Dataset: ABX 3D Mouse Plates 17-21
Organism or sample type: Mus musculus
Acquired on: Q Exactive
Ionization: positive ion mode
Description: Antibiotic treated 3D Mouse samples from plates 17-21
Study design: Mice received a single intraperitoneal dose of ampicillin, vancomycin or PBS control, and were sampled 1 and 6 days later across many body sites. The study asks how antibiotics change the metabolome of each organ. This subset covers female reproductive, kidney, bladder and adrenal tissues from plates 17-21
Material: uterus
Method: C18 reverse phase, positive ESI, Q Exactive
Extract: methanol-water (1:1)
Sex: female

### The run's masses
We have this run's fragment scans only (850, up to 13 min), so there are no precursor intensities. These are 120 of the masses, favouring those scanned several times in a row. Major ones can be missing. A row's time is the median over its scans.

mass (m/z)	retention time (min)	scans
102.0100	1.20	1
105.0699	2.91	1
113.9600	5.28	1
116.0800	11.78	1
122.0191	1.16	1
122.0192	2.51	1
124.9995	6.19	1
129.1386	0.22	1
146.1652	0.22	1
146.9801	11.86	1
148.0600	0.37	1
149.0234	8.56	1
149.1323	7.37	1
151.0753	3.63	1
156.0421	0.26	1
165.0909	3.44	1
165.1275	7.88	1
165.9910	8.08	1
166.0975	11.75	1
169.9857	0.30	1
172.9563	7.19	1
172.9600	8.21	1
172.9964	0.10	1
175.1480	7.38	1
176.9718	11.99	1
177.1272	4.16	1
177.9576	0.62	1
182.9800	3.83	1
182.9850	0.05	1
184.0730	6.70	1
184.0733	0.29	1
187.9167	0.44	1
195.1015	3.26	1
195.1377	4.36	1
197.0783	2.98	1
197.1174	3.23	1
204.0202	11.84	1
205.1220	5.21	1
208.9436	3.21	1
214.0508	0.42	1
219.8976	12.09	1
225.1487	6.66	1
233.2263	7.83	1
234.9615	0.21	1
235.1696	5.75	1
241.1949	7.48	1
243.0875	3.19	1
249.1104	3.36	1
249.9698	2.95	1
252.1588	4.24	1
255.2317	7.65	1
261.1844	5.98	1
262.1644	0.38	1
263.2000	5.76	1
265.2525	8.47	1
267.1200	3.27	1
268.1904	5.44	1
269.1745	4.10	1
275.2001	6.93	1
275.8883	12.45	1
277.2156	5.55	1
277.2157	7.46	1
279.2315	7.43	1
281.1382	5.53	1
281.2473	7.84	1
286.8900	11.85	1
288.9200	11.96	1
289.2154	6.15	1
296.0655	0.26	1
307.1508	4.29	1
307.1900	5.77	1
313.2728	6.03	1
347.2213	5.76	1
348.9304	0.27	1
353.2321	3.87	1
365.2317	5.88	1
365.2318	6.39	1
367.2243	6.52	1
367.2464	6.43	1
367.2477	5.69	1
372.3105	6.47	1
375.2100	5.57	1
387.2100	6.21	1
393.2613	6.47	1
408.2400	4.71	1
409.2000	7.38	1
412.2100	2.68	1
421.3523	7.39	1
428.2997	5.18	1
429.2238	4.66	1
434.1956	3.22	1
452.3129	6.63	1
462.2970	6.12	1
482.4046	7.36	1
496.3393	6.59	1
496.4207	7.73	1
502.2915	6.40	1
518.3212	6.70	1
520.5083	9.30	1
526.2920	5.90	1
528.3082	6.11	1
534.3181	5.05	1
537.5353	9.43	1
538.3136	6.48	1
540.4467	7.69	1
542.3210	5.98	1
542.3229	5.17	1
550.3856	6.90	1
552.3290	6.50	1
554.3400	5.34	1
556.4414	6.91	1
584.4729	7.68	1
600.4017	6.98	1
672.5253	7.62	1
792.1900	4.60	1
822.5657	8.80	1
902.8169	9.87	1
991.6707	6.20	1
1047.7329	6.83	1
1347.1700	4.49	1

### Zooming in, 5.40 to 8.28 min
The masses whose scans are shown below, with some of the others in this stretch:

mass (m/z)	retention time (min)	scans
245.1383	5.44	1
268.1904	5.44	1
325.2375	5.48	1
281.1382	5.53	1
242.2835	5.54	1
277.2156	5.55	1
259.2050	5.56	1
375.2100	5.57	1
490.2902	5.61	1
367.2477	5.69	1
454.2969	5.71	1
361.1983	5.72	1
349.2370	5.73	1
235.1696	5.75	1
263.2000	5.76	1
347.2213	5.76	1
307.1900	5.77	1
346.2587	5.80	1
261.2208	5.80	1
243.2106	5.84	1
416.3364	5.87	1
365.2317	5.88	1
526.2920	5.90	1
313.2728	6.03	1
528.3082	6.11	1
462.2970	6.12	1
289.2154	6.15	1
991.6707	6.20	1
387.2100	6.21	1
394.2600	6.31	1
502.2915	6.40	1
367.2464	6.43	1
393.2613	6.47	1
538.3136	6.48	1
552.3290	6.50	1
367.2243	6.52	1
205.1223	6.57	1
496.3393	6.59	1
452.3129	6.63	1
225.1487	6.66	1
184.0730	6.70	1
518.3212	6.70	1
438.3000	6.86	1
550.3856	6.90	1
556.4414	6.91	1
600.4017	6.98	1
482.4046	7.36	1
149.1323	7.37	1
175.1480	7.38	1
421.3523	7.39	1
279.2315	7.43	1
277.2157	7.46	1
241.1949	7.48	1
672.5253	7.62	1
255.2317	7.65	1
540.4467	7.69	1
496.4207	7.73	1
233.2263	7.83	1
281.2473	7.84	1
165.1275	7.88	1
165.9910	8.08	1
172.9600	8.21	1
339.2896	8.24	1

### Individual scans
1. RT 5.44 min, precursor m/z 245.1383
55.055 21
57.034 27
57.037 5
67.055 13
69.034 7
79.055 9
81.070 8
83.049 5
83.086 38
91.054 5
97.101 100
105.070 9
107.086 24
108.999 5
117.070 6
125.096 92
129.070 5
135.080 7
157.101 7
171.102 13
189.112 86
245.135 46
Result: Level 3: related to the [M+H]+ ion of Diethyl 2-methyl-3-oxosuccinate, CCOC(=O)C(=O)C(C)C(=O)OCC, with +C3H6 (+42.0470 Da). (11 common, 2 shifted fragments) So [M+H]+ of C12H20O5. The link is tentative.
Fragment ions:
  55.055 C4H7+
  57.034 C3H5O+
  67.055 C5H7+
  69.034 C4H5O+
  79.055 C6H7+
  81.070 C6H9+
  83.086 C6H11+
  97.101 C7H13+
  107.086 C8H11+
  125.096 C8H13O+
  135.080 C9H11O+
  171.102 C9H15O3+ (C3H6O2 lost)
  189.112 C9H17O4+ (C3H4O lost)
  245.135 precursor

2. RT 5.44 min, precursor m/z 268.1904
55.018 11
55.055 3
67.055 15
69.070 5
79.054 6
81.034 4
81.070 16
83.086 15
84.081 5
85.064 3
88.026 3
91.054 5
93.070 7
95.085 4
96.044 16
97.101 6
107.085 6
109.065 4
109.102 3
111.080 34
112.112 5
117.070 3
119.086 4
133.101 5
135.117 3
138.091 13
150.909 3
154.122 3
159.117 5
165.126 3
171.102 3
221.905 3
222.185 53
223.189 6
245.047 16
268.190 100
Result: Ion C15H26NO3+, likely [M+H]+ of C15H25NO3; structure open. Class: Carboxylic acids and derivatives.
Fragment ions:
  55.018 C3H3O+
  55.055 C4H7+
  67.055 C5H7+
  69.070 C5H9+
  79.054 C6H7+
  81.034 C5H5O+
  81.070 C6H9+
  83.086 C6H11+
  84.081 C5H10N+
  85.064 C5H9O+
  91.054 C7H7+
  93.070 C7H9+
  95.085 C7H11+
  96.044 C5H6NO+
  97.101 C7H13+
  107.085 C8H11+
  109.065 C7H9O+
  109.102 C8H13+
  111.080 C7H11O+
  112.112 C7H14N+
  117.070 C9H9+
  119.086 C9H11+
  133.101 C10H13+
  135.117 C10H15+
  138.091 C8H12NO+
  154.122 C9H16NO+
  159.117 C12H15+
  165.126 C11H17O+
  171.102 C9H15O3+ (C6H11N lost)
  222.185 C14H24NO+ (CH2O2 lost)
  268.190 precursor

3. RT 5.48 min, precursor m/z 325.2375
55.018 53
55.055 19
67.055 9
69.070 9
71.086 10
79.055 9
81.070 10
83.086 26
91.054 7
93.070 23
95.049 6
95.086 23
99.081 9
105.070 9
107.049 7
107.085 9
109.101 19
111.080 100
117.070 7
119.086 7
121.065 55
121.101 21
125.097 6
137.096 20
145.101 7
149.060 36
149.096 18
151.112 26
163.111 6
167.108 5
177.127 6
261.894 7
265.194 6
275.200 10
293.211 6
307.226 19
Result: Ion C19H33O4+, likely [M+H]+ of C19H32O4; structure open.
Fragment ions:
  55.018 C3H3O+
  55.055 C4H7+
  67.055 C5H7+
  69.070 C5H9+
  71.086 C5H11+
  79.055 C6H7+
  81.070 C6H9+
  83.086 C6H11+
  91.054 C7H7+
  93.070 C7H9+
  95.049 C6H7O+
  95.086 C7H11+
  99.081 C6H11O+
  105.070 C8H9+
  107.049 C7H7O+
  107.085 C8H11+
  109.101 C8H13+
  111.080 C7H11O+
  117.070 C9H9+
  119.086 C9H11+
  121.065 C8H9O+
  121.101 C9H13+
  125.097 C8H13O+
  137.096 C9H13O+
  145.101 C11H13+
  149.060 C9H9O2+
  149.096 C10H13O+
  151.112 C10H15O+
  163.111 C11H15O+
  177.127 C12H17O+
  275.200 C18H27O2+
  293.211 C18H29O3+ (CH4O lost)
  307.226 C19H31O3+ (H2O lost)

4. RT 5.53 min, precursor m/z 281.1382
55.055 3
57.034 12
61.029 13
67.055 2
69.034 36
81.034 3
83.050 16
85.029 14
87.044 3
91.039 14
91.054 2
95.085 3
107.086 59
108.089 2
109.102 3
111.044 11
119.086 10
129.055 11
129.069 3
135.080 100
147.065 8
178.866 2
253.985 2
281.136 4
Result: Ion formula C15H21O5+; adduct and structure open.
Chance of each structure for C15H22O6 [M+H-H2O]+:
  Cc1ccc(C2OC(CO)C(O)C(C(O)CO)O2)cc1C, p=27%
  Cc1ccc(C2OCC(O)C(C(O)C(O)CO)O2)cc1C, p=9%
  Cc1ccc(C2OCC(O)C(C(O)C(O)CO)O2)c(C)c1, p=7%
  something else, p=57%
Fragment ions:
  57.034 C3H5O+
  61.029 C2H5O2+
  69.034 C4H5O+
  83.050 C5H7O+
  85.029 C4H5O2+
  91.039 C3H7O3+
  107.086 C8H11+
  111.044 C6H7O2+
  119.086 C9H11+
  129.055 C6H9O3+
  135.080 C9H11O+
  147.065 C6H11O4+
  281.136 precursor

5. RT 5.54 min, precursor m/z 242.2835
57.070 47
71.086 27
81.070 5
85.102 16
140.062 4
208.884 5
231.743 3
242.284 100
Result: Ion formula C16H36N+; adduct and structure open.
Fragment ions:
  57.070 C4H9+
  71.086 C5H11+
  85.102 C6H13+
  242.284 precursor

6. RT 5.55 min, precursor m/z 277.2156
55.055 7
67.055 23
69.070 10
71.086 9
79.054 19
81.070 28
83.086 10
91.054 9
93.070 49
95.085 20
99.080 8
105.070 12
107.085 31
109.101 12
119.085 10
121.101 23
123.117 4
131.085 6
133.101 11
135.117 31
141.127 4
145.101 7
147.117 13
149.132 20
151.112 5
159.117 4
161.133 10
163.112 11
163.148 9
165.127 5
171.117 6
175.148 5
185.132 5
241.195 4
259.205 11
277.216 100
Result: Ion formula C18H29O2+; adduct and structure open.
Fragment ions:
  55.055 C4H7+
  67.055 C5H7+
  69.070 C5H9+
  71.086 C5H11+
  79.054 C6H7+
  81.070 C6H9+
  83.086 C6H11+
  91.054 C7H7+
  93.070 C7H9+
  95.085 C7H11+
  99.080 C6H11O+
  105.070 C8H9+
  107.085 C8H11+
  109.101 C8H13+
  119.085 C9H11+
  121.101 C9H13+
  123.117 C9H15+
  131.085 C10H11+
  133.101 C10H13+
  135.117 C10H15+
  141.127 C9H17O+
  145.101 C11H13+
  147.117 C11H15+
  149.132 C11H17+
  151.112 C10H15O+
  159.117 C12H15+
  161.133 C12H17+
  163.112 C11H15O+
  163.148 C12H19+
  165.127 C11H17O+
  175.148 C13H19+
  241.195 C18H25+ (2 H2O lost)
  259.205 C18H27O+ (H2O lost)
  277.216 precursor

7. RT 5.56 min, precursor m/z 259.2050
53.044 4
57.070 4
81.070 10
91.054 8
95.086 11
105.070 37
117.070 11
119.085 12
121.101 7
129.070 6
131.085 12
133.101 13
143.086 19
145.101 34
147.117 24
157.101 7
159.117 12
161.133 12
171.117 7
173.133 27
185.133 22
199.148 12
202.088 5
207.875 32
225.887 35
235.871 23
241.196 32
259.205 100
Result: Ion formula C18H27O+; adduct and structure open.
Fragment ions:
  57.070 C4H9+
  81.070 C6H9+
  91.054 C7H7+
  95.086 C7H11+
  105.070 C8H9+
  117.070 C9H9+
  119.085 C9H11+
  121.101 C9H13+
  129.070 C10H9+
  131.085 C10H11+
  133.101 C10H13+
  143.086 C11H11+
  145.101 C11H13+
  147.117 C11H15+
  157.101 C12H13+
  159.117 C12H15+
  161.133 C12H17+ (C6H10O lost)
  171.117 C13H15+ (C5H12O lost)
  173.133 C13H17+ (C5H10O lost)
  185.133 C14H17+ (C4H10O lost)
  199.148 C15H19+ (C3H8O lost)
  241.196 C18H25+ (H2O lost)
  259.205 precursor

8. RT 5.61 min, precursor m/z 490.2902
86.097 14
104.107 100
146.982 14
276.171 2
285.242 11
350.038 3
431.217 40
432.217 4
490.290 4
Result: LPC 14:0, C22H46NO7P, [M+Na]+ (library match). Branching and the place of the chain on the backbone are not determined.
Fragment ions:
  86.097 C5H12N+
  104.107 C5H14NO+
  146.982 C2H5NaO4P+
  285.242 C17H33O3+
  431.217 C19H37NaO7P+ (C3H9N lost)
  490.290 precursor

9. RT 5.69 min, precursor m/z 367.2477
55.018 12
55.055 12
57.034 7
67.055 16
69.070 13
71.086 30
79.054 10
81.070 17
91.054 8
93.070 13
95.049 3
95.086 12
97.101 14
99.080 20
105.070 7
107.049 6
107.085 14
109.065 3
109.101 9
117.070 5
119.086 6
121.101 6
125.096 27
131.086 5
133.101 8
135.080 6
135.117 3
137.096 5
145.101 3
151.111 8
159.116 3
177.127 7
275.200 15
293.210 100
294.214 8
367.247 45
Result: Ion formula C21H35O5+; adduct and structure open.
Fragment ions:
  55.018 C3H3O+
  55.055 C4H7+
  57.034 C3H5O+
  67.055 C5H7+
  69.070 C5H9+
  71.086 C5H11+
  79.054 C6H7+
  81.070 C6H9+
  91.054 C7H7+
  93.070 C7H9+
  95.086 C7H11+
  97.101 C7H13+
  99.080 C6H11O+
  105.070 C8H9+
  107.049 C7H7O+
  107.085 C8H11+
  109.101 C8H13+
  117.070 C9H9+
  119.086 C9H11+
  121.101 C9H13+
  125.096 C8H13O+
  131.086 C10H11+
  133.101 C10H13+
  135.080 C9H11O+
  137.096 C9H13O+
  151.111 C10H15O+
  177.127 C12H17O+
  275.200 C18H27O2+ (C3H8O3 lost)
  293.210 C18H29O3+ (C3H6O2 lost)
  367.247 precursor

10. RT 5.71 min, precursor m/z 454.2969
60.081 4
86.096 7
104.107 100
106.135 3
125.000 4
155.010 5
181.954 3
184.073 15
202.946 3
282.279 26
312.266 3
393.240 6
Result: Small ions: 104.107 C5H14NO+, 86.096 C5H12N+. Often a marker: 104.107 (choline); isomers are possible. Tentative formulas, best first: C28H40NO4+, score 0.12; C25H44NO4S+, score 0.09. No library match.

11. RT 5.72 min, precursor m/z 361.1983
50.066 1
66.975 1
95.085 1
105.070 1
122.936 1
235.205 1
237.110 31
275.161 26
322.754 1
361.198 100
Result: Ion C19H30NaO5+, likely [M+Na]+ of C19H30O5; structure open.
Fragment ions:
  105.070 C8H9+
  235.205 C16H27O+
  237.110 C11H18NaO4+
  275.161 C15H24NaO3+ (C4H6O2 lost)
  361.198 precursor

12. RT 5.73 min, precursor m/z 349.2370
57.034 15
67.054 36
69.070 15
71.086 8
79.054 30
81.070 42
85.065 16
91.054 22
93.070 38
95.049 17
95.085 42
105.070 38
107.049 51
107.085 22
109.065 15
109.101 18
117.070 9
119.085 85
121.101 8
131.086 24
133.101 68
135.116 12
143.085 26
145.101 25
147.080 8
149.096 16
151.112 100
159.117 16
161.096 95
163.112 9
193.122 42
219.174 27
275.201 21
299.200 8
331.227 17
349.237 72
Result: Ion formula C21H33O4+; adduct and structure open.
Fragment ions:
  57.034 C3H5O+
  67.054 C5H7+
  69.070 C5H9+
  71.086 C5H11+
  79.054 C6H7+
  81.070 C6H9+
  85.065 C5H9O+
  91.054 C7H7+
  93.070 C7H9+
  95.049 C6H7O+
  95.085 C7H11+
  105.070 C8H9+
  107.049 C7H7O+
  107.085 C8H11+
  109.065 C7H9O+
  109.101 C8H13+
  117.070 C9H9+
  119.085 C9H11+
  121.101 C9H13+
  131.086 C10H11+
  133.101 C10H13+
  135.116 C10H15+
  143.085 C11H11+
  145.101 C11H13+
  147.080 C10H11O+
  149.096 C10H13O+
  151.112 C10H15O+
  159.117 C12H15+
  161.096 C11H13O+
  163.112 C11H15O+
  193.122 C12H17O2+
  219.174 C15H23O+
  275.201 C18H27O2+ (C3H6O2 lost)
  299.200 C20H27O2+
  331.227 C21H31O3+ (H2O lost)
  349.237 precursor

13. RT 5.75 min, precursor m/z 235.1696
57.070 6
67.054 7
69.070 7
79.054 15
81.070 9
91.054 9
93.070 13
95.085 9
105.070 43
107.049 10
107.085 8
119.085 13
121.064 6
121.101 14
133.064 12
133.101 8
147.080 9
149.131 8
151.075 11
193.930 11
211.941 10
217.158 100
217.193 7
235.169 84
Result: Ion formula C15H23O2+; adduct and structure open.
Fragment ions:
  57.070 C4H9+
  67.054 C5H7+
  69.070 C5H9+
  79.054 C6H7+
  81.070 C6H9+
  91.054 C7H7+
  93.070 C7H9+
  95.085 C7H11+
  105.070 C8H9+
  107.049 C7H7O+
  107.085 C8H11+
  119.085 C9H11+
  121.064 C8H9O+
  121.101 C9H13+
  133.064 C9H9O+
  133.101 C10H13+
  147.080 C10H11O+ (C5H12O lost)
  149.131 C11H17+ (C4H6O2 lost)
  151.075 C9H11O2+ (C6H12 lost)
  217.158 C15H21O+ (H2O lost)
  235.169 precursor

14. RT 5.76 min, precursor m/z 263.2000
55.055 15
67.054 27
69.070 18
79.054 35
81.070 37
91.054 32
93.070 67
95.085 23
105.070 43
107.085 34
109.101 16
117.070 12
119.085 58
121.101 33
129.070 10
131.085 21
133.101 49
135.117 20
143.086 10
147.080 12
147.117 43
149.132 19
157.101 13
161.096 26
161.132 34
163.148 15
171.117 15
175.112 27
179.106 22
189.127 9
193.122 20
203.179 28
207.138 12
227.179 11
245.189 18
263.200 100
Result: Ion formula C17H27O2+; adduct and structure open.
Fragment ions:
  55.055 C4H7+
  67.054 C5H7+
  69.070 C5H9+
  79.054 C6H7+
  81.070 C6H9+
  91.054 C7H7+
  93.070 C7H9+
  95.085 C7H11+
  105.070 C8H9+
  107.085 C8H11+
  109.101 C8H13+
  117.070 C9H9+
  119.085 C9H11+
  121.101 C9H13+
  129.070 C10H9+
  131.085 C10H11+
  133.101 C10H13+
  135.117 C10H15+
  143.086 C11H11+
  147.080 C10H11O+
  147.117 C11H15+
  149.132 C11H17+
  161.096 C11H13O+
  161.132 C12H17+
  163.148 C12H19+
  175.112 C12H15O+ (C5H12O lost)
  179.106 C11H15O2+ (C6H12 lost)
  189.127 C13H17O+ (C4H10O lost)
  193.122 C12H17O2+ (C5H10 lost)
  203.179 C15H23+ (C2H4O2 lost)
  207.138 C13H19O2+ (C4H8 lost)
  227.179 C17H23+ (2 H2O lost)
  245.189 C17H25O+ (H2O lost)
  263.200 precursor

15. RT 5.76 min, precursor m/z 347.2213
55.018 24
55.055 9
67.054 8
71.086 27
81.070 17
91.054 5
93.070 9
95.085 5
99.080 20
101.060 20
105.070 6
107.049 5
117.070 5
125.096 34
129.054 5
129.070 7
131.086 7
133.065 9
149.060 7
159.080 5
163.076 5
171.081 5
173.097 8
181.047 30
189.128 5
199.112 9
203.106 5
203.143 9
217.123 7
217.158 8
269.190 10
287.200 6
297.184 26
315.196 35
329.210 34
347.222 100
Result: Ion formula C21H31O4+; adduct and structure open.
Chance of each structure:
  CCCCCC(=O)C=CC1C(O)CC(=O)C1CC=CCCCC(=O)OC as [M+H-H2O]+, p=11%
  CCCCCC(=O)C=CC1C=CC(=O)C1CC=CCCCC(=O)OC as [M+H]+ (in silico), p=6%
  something else, p=83%
Fragment ions:
  55.018 C3H3O+
  55.055 C4H7+
  67.054 C5H7+
  71.086 C5H11+
  81.070 C6H9+
  91.054 C7H7+
  93.070 C7H9+
  95.085 C7H11+
  99.080 C6H11O+
  101.060 C5H9O2+
  105.070 C8H9+
  107.049 C7H7O+
  117.070 C9H9+
  125.096 C8H13O+
  129.054 C6H9O3+
  129.070 C10H9+
  131.086 C10H11+
  133.065 C9H9O+
  149.060 C9H9O2+
  159.080 C11H11O+
  163.076 C10H11O2+
  171.081 C12H11O+
  173.097 C12H13O+
  189.128 C13H17O+
  199.112 C14H15O+
  203.106 C13H15O2+
  203.143 C14H19O+
  217.123 C14H17O2+
  217.158 C15H21O+
  269.190 C19H25O+ (C2H6O3 lost)
  287.200 C19H27O2+ (C2H4O2 lost)
  297.184 C20H25O2+
  315.196 C20H27O3+ (CH4O lost)
  329.210 C21H29O3+ (H2O lost)
  347.222 precursor

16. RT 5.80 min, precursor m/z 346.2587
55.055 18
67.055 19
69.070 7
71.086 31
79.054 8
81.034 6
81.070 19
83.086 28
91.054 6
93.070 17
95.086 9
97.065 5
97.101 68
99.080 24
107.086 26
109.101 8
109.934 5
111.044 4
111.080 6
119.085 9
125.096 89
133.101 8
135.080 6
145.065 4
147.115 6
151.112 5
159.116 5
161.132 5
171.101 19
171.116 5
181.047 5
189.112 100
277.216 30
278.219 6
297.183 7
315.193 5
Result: Ion formula C18H36NO5+; adduct and structure open.
Fragment ions:
  55.055 C4H7+
  67.055 C5H7+
  69.070 C5H9+
  71.086 C5H11+
  79.054 C6H7+
  81.034 C5H5O+
  81.070 C6H9+
  83.086 C6H11+
  91.054 C7H7+
  93.070 C7H9+
  95.086 C7H11+
  97.065 C6H9O+
  97.101 C7H13+
  99.080 C6H11O+
  107.086 C8H11+
  109.101 C8H13+
  111.044 C6H7O2+
  111.080 C7H11O+
  119.085 C9H11+
  125.096 C8H13O+
  133.101 C10H13+
  135.080 C9H11O+
  145.065 C10H9O+
  151.112 C10H15O+
  159.116 C12H15+
  161.132 C12H17+
  171.101 C9H15O3+
  189.112 C9H17O4+

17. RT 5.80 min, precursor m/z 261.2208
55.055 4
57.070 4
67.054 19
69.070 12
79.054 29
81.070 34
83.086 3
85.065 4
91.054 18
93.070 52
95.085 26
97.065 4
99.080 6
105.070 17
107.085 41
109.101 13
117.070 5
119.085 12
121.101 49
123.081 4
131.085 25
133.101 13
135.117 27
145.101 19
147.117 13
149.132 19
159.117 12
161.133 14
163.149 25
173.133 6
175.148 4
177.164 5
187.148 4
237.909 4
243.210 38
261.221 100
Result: Ion formula C18H29O+; adduct and structure open.
Fragment ions:
  55.055 C4H7+
  57.070 C4H9+
  67.054 C5H7+
  69.070 C5H9+
  79.054 C6H7+
  81.070 C6H9+
  83.086 C6H11+
  85.065 C5H9O+
  91.054 C7H7+
  93.070 C7H9+
  95.085 C7H11+
  97.065 C6H9O+
  99.080 C6H11O+
  105.070 C8H9+
  107.085 C8H11+
  109.101 C8H13+
  117.070 C9H9+
  119.085 C9H11+
  121.101 C9H13+
  123.081 C8H11O+
  131.085 C10H11+
  133.101 C10H13+
  135.117 C10H15+
  145.101 C11H13+
  147.117 C11H15+
  149.132 C11H17+
  159.117 C12H15+
  161.133 C12H17+
  163.149 C12H19+ (C6H10O lost)
  173.133 C13H17+ (C5H12O lost)
  175.148 C13H19+ (C5H10O lost)
  177.164 C13H21+ (C5H8O lost)
  187.148 C14H19+ (C4H10O lost)
  243.210 C18H27+ (H2O lost)
  261.221 precursor

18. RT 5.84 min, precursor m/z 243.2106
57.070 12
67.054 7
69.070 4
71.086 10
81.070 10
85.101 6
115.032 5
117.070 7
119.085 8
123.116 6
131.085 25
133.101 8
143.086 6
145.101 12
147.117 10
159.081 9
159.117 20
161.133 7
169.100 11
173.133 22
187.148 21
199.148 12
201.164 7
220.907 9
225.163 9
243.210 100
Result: Ion formula C18H27+; adduct and structure open.
Chance of each structure:
  octadeca-8,10-dien-6,12-diyne, CCCCCC#CC=CC=CC#CCCCCC as [M+H]+, p=8%
  octadeca-8,10-diynal, CCCCCCCC#CC#CCCCCCCC=O as [M+H-H2O]+, p=3%
  something else, p=89%
Fragment ions:
  57.070 C4H9+
  67.054 C5H7+
  69.070 C5H9+
  71.086 C5H11+
  81.070 C6H9+
  85.101 C6H13+
  117.070 C9H9+
  119.085 C9H11+
  123.116 C9H15+
  131.085 C10H11+
  133.101 C10H13+
  143.086 C11H11+
  145.101 C11H13+ (C7H14 lost)
  147.117 C11H15+ (C7H12 lost)
  159.117 C12H15+ (C6H12 lost)
  161.133 C12H17+ (C6H10 lost)
  173.133 C13H17+ (C5H10 lost)
  187.148 C14H19+ (C4H8 lost)
  199.148 C15H19+ (C3H8 lost)
  201.164 C15H21+ (C3H6 lost)
  243.210 precursor

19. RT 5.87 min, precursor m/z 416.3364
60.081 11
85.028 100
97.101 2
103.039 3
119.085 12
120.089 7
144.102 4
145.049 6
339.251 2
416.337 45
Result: Lipid: CAR 16:0;O (C23H45NO5, [M+H]+).
Fragment ions:
  60.081 C3H10N+
  85.028 C4H5O2+
  119.085 C9H11+
  145.049 C6H9O4+
  416.337 precursor

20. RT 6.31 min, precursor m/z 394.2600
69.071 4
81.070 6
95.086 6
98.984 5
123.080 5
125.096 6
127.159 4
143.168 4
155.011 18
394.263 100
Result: Small ions: 125.096 C8H13O+, 123.080 C8H11O+, 95.086 C7H11+, 81.070 C6H9+. No confident formula. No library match.

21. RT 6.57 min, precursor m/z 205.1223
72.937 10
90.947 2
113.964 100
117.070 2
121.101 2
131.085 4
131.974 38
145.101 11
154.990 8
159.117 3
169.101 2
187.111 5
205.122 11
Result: Likely inorganic or metal-containing ion.

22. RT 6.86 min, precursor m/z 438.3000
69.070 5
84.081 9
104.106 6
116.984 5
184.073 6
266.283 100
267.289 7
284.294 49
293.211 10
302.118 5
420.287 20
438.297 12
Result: Probably LPE O-16:1, C21H44NO6P, as [M+H]+.
Fragment ions:
  69.070 C5H9+
  84.081 C5H10N+
  104.106 C5H14NO+
  184.073 C5H15NO4P+
  266.283 C18H36N+
  284.294 C18H38NO+
  293.211 C18H29O3+
  420.287 C21H43NO5P+ (H2O lost)
  438.297 precursor

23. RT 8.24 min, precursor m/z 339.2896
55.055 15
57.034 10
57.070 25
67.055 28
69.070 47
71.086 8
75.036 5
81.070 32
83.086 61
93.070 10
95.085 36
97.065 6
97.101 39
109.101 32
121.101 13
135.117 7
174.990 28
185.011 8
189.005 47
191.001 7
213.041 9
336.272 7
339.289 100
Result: Probably MG 18:1, C21H40O4, as [M+H-H2O]+.
Fragment ions:
  55.055 C4H7+
  57.034 C3H5O+
  57.070 C4H9+
  67.055 C5H7+
  69.070 C5H9+
  71.086 C5H11+
  81.070 C6H9+
  83.086 C6H11+
  93.070 C7H9+
  95.085 C7H11+
  97.065 C6H9O+
  97.101 C7H13+
  109.101 C8H13+
  121.101 C9H13+
  135.117 C10H15+
  339.289 precursor

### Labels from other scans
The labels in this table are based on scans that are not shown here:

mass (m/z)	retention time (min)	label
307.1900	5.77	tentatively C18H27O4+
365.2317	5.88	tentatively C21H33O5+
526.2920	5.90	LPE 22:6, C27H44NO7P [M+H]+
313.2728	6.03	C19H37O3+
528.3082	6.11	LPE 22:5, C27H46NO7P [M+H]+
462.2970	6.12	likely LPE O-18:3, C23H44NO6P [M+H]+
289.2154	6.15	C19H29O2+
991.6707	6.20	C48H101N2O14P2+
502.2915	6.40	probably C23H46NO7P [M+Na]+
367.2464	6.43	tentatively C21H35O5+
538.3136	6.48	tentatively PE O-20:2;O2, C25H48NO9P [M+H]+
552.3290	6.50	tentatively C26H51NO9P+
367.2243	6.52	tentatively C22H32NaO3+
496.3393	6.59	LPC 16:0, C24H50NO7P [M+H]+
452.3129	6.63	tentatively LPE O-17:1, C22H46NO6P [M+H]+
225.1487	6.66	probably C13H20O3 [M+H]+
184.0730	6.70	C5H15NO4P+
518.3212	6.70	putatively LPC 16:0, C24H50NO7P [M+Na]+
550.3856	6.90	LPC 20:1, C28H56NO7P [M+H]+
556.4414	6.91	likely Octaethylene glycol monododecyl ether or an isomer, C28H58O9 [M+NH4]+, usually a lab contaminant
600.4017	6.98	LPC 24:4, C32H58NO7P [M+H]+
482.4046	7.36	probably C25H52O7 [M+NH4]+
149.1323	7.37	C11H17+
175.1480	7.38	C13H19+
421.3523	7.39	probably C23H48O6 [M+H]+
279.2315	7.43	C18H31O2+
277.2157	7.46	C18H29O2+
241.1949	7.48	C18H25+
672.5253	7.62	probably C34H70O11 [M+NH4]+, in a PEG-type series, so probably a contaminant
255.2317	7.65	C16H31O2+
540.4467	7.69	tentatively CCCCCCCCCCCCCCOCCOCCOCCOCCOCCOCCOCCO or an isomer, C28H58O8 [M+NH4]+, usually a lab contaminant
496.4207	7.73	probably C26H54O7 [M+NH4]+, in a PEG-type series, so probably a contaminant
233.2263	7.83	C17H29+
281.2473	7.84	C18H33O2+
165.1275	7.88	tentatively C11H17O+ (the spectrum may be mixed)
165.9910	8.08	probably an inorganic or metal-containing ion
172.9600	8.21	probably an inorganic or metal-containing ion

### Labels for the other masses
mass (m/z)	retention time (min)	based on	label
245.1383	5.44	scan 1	probably C12H20O5 [M+H]+
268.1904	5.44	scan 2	probably C15H25NO3 [M+H]+
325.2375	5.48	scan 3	probably C19H32O4 [M+H]+
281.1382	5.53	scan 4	C15H21O5+
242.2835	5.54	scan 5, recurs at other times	C16H36N+ (perhaps background, or a peak's tail)
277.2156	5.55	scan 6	C18H29O2+
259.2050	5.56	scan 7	C18H27O+
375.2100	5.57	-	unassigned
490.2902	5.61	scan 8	putatively LPC 14:0, C22H46NO7P [M+Na]+
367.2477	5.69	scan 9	C21H35O5+
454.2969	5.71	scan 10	unassigned
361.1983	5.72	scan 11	probably C19H30O5 [M+Na]+
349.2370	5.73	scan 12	C21H33O4+
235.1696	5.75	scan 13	C15H23O2+
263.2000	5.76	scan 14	C17H27O2+
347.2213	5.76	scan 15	C21H31O4+
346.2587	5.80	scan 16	C18H36NO5+
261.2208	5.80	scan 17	C18H29O+
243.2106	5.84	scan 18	C18H27+
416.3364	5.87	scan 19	CAR 16:0;O, C23H45NO5 [M+H]+
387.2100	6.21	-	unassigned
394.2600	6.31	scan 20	unassigned
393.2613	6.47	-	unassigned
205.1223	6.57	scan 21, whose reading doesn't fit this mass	unassigned
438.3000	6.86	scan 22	likely LPE O-16:1, C21H44NO6P [M+H]+
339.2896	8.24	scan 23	likely MG 18:1, C21H40O4 [M+H-H2O]+